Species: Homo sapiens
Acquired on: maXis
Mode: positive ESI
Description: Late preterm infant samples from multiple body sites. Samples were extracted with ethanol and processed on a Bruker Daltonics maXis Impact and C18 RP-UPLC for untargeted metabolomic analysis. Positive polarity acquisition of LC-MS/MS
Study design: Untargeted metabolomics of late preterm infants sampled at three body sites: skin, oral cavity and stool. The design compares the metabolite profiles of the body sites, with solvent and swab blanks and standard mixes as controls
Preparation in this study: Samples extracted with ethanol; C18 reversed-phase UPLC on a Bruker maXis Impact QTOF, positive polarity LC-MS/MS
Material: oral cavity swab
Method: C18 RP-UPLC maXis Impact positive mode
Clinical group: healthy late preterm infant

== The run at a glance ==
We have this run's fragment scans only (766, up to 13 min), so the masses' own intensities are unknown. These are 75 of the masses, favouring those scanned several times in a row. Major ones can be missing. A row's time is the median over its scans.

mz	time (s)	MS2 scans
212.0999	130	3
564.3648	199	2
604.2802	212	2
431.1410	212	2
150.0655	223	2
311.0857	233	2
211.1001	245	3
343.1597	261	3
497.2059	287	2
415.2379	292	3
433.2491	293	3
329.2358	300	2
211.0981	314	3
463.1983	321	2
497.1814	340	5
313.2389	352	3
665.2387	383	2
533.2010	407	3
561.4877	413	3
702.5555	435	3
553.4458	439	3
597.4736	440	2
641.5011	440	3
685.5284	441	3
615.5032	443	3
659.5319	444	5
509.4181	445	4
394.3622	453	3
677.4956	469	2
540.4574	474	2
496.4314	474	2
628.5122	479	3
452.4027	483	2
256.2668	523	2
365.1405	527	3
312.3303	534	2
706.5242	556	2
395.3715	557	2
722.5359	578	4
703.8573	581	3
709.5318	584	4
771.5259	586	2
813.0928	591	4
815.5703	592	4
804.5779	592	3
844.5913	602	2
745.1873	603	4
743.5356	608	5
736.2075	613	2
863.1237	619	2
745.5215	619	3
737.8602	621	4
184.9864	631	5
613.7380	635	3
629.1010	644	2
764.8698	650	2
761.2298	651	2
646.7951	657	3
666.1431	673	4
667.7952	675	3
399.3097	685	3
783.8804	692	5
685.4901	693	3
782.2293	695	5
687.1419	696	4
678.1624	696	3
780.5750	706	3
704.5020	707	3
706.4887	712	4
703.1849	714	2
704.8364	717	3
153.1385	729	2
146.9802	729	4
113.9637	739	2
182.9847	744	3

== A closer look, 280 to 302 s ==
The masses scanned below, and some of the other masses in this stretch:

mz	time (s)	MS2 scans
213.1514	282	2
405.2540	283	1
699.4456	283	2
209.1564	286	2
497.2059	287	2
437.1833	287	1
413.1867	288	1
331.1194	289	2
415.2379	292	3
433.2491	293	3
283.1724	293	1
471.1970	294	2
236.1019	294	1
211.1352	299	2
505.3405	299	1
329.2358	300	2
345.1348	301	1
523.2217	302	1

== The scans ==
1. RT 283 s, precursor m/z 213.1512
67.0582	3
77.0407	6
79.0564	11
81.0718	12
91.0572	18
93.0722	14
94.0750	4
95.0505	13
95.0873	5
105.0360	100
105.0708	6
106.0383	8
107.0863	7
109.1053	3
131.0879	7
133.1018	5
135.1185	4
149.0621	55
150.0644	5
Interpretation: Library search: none. Formula: undetermined. By mass alone: 107.0863 C8H11+, 81.0718 C6H9+.

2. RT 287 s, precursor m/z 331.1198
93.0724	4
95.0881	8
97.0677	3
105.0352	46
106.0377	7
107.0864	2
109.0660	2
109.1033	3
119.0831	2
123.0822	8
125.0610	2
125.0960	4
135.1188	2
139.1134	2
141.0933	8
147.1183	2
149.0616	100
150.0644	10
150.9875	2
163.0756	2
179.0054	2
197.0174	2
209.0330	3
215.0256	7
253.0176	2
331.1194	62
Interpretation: C18H19O6+; most likely C18H18O6 as [M+H]+. No structure assigned. Estimated probability 0.90. Likely class: Benzene and substituted derivatives.
Fragment ions:
- 331.1194 precursor
- 149.0616 C9H9O2+
- 123.0822 C8H11O+
- 105.0352 C7H5O+
Structure candidates for C18H18O6 [M+H]+, most likely first:
- O=C(OCCOOCCOC(=O)c1ccccc1)c1ccccc1 (in silico) 11%
- O=C(OCCOCCOC(=O)c1ccccc1O)c1ccccc1 (in silico) 4%
- something else 85%

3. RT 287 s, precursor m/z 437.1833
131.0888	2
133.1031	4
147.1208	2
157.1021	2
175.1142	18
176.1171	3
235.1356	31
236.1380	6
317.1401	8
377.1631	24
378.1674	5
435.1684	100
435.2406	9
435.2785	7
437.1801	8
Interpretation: Tentative composition C20H30NaO9+. This scan alone may not settle the call. Much of the strong signal is not assigned to this ion.

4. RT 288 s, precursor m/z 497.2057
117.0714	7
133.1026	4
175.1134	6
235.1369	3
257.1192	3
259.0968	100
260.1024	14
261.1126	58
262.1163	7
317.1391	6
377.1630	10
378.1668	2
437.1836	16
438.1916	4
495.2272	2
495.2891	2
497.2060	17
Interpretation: Tentative composition C22H34NaO11+. This scan alone may not settle the call. Estimated probability 0.71.
Fragment ions:
- 497.2060 precursor
- 377.1630 C20H25O7+
- 317.1391 C16H22NaO5+
- 175.1134 C12H15O+
- 117.0714 C9H9+

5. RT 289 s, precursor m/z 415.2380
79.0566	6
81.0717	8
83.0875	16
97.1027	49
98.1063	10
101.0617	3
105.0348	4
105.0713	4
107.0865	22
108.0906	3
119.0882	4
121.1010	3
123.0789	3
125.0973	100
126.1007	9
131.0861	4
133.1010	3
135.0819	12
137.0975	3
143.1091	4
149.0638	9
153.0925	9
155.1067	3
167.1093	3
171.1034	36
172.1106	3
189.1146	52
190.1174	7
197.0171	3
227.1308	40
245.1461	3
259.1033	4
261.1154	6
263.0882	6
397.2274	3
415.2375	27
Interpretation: Tentative composition C21H35O8+. Estimated probability 0.67.
Fragment ions:
- 415.2375 precursor
- 227.1308 C12H19O4+
- 189.1146 C9H17O4+
- 171.1034 C9H15O3+
- 153.0925 C9H13O2+
- 135.0819 C9H11O+
- 125.0973 C8H13O+
- 107.0865 C8H11+
- 97.1027 C7H13+
- 83.0875 C6H11+
- 81.0717 C6H9+

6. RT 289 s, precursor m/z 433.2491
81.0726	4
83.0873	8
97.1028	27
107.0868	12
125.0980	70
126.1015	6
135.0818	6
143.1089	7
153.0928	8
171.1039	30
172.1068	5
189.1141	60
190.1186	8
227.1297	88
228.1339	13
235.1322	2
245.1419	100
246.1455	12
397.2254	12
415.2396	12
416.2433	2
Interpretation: Composition C21H37O9+; not identified further. Estimated probability 0.91. Likely class: Glycerolipids. This scan alone may not settle the call.
Fragment ions:
- 397.2254 C21H33O7+
- 227.1297 C12H19O4+
- 189.1141 C9H17O4+
- 171.1039 C9H15O3+
- 153.0928 C9H13O2+
- 135.0818 C9H11O+
- 125.0980 C8H13O+
- 107.0868 C8H11+
- 97.1028 C7H13+
- 83.0873 C6H11+

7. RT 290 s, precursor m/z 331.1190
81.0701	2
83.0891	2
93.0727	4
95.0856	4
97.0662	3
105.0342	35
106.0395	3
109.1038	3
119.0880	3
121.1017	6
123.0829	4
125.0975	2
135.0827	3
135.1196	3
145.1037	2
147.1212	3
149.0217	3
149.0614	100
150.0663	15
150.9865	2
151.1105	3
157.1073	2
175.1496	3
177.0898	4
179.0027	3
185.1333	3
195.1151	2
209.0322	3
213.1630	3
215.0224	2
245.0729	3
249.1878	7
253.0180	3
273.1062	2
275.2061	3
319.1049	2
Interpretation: C18H19O6+; most likely C18H18O6 as [M+H]+. No structure assigned. Estimated probability 0.89. Likely class: Benzene and substituted derivatives.
Fragment ions:
- 177.0898 C11H13O2+
- 149.0614 C9H9O2+
- 121.1017 C9H13+
- 105.0342 C7H5O+
- 95.0856 C7H11+
Structure candidates for C18H18O6 [M+H]+, most likely first:
- O=C(OCCOOCCOC(=O)c1ccccc1)c1ccccc1 (in silico) 11%
- O=C(OCCOCCOC(=O)c1ccccc1O)c1ccccc1 (in silico) 4%
- something else 85%

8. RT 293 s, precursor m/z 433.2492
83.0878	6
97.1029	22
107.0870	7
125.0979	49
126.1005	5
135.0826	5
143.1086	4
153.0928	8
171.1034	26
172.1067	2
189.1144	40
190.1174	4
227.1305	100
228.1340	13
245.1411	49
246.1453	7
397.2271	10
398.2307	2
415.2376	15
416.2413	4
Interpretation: Tentative composition C21H37O9+.
Fragment ions:
- 415.2376 C21H35O8+
- 397.2271 C21H33O7+
- 245.1411 C12H21O5+
- 227.1305 C12H19O4+
- 189.1144 C9H17O4+
- 171.1034 C9H15O3+
- 153.0928 C9H13O2+
- 143.1086 C8H15O2+
- 125.0979 C8H13O+
- 107.0870 C8H11+
- 97.1029 C7H13+

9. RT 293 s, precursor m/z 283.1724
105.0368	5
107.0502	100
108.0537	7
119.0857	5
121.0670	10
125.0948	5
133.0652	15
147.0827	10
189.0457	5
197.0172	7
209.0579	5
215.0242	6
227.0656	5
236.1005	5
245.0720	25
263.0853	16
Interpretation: Tentative composition C19H23O2+. This scan alone may not settle the call. Estimated probability 0.88.
Fragment ions:
- 133.0652 C9H9O+
- 125.0948 C8H13O+
- 119.0857 C9H11+
- 107.0502 C7H7O+

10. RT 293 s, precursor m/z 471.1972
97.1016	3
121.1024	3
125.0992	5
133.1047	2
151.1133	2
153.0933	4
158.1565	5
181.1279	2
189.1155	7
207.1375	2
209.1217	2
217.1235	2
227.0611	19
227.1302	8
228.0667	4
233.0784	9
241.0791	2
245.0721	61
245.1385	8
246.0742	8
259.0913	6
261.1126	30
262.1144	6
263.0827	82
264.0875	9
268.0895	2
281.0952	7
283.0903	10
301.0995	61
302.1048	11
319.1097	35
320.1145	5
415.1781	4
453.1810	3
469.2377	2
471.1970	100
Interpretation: Tentative composition C24H32NaO8+. This scan alone may not settle the call. Much of the strong signal is not assigned to this ion.

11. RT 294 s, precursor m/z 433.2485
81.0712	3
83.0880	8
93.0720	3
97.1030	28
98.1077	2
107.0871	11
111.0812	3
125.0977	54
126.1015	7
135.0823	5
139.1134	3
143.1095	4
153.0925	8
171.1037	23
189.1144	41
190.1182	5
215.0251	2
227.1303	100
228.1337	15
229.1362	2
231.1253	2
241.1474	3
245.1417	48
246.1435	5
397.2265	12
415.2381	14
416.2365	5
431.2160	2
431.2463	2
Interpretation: Tentative composition C21H37O9+.
Fragment ions:
- 415.2381 C21H35O8+
- 397.2265 C21H33O7+
- 245.1417 C12H21O5+
- 227.1303 C12H19O4+
- 189.1144 C9H17O4+
- 171.1037 C9H15O3+
- 153.0925 C9H13O2+
- 135.0823 C9H11O+
- 125.0977 C8H13O+
- 107.0871 C8H11+
- 97.1030 C7H13+

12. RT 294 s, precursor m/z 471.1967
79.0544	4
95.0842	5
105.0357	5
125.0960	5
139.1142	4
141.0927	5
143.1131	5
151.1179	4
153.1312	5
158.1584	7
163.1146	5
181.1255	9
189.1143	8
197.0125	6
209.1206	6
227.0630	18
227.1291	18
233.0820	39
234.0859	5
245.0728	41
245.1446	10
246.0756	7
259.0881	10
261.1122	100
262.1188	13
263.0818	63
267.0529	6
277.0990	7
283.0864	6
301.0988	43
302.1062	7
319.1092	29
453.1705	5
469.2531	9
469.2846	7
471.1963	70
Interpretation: Tentative composition C24H32NaO8+. This scan alone may not settle the call.

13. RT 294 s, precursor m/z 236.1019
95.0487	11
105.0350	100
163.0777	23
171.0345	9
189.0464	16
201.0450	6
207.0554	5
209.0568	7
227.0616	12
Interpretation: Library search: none. Ranked ion formulas (unconfirmed): C11H14N3O3+ 0.10.

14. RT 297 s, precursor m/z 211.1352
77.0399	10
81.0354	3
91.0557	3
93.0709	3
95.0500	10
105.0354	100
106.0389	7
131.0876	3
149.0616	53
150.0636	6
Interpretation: C12H19O3+; most likely C12H18O3 as [M+H]+. No structure assigned. This scan alone may not settle the call. Estimated probability 0.71.
Fragment ions:
- 149.0616 C9H9O2+
- 105.0354 C7H5O+
- 95.0500 C6H7O+
- 77.0399 C6H5+

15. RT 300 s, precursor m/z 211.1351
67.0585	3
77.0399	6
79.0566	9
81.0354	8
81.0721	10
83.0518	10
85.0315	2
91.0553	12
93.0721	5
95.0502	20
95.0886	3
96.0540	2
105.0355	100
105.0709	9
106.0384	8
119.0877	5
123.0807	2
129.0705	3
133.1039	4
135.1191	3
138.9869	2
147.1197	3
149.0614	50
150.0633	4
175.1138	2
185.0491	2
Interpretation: Tentative composition C12H19O3+. This scan alone may not settle the call. Estimated probability 0.85.
Fragment ions:
- 149.0614 C9H9O2+
- 119.0877 C9H11+
- 105.0709 C8H9+
- 105.0355 C7H5O+
- 95.0502 C6H7O+
- 91.0553 C7H7+
- 81.0354 C5H5O+
- 77.0399 C6H5+

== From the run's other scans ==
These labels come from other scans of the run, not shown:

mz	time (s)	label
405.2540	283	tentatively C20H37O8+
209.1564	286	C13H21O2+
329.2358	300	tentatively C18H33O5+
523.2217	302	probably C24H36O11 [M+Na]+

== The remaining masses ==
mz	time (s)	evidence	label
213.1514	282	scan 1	unknown
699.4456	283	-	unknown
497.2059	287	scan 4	tentatively C22H34NaO11+
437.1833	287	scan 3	tentatively C20H30NaO9+ (the spectrum may be mixed)
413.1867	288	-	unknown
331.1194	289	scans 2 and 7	probably C18H18O6 [M+H]+
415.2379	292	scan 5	tentatively C21H35O8+
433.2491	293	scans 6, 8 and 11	probably C21H37O9+
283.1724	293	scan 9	tentatively C19H23O2+
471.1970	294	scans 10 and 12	tentatively C24H32NaO8+ (the spectrum may be mixed)
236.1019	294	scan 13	unknown
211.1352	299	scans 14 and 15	probably C12H18O3 [M+H]+
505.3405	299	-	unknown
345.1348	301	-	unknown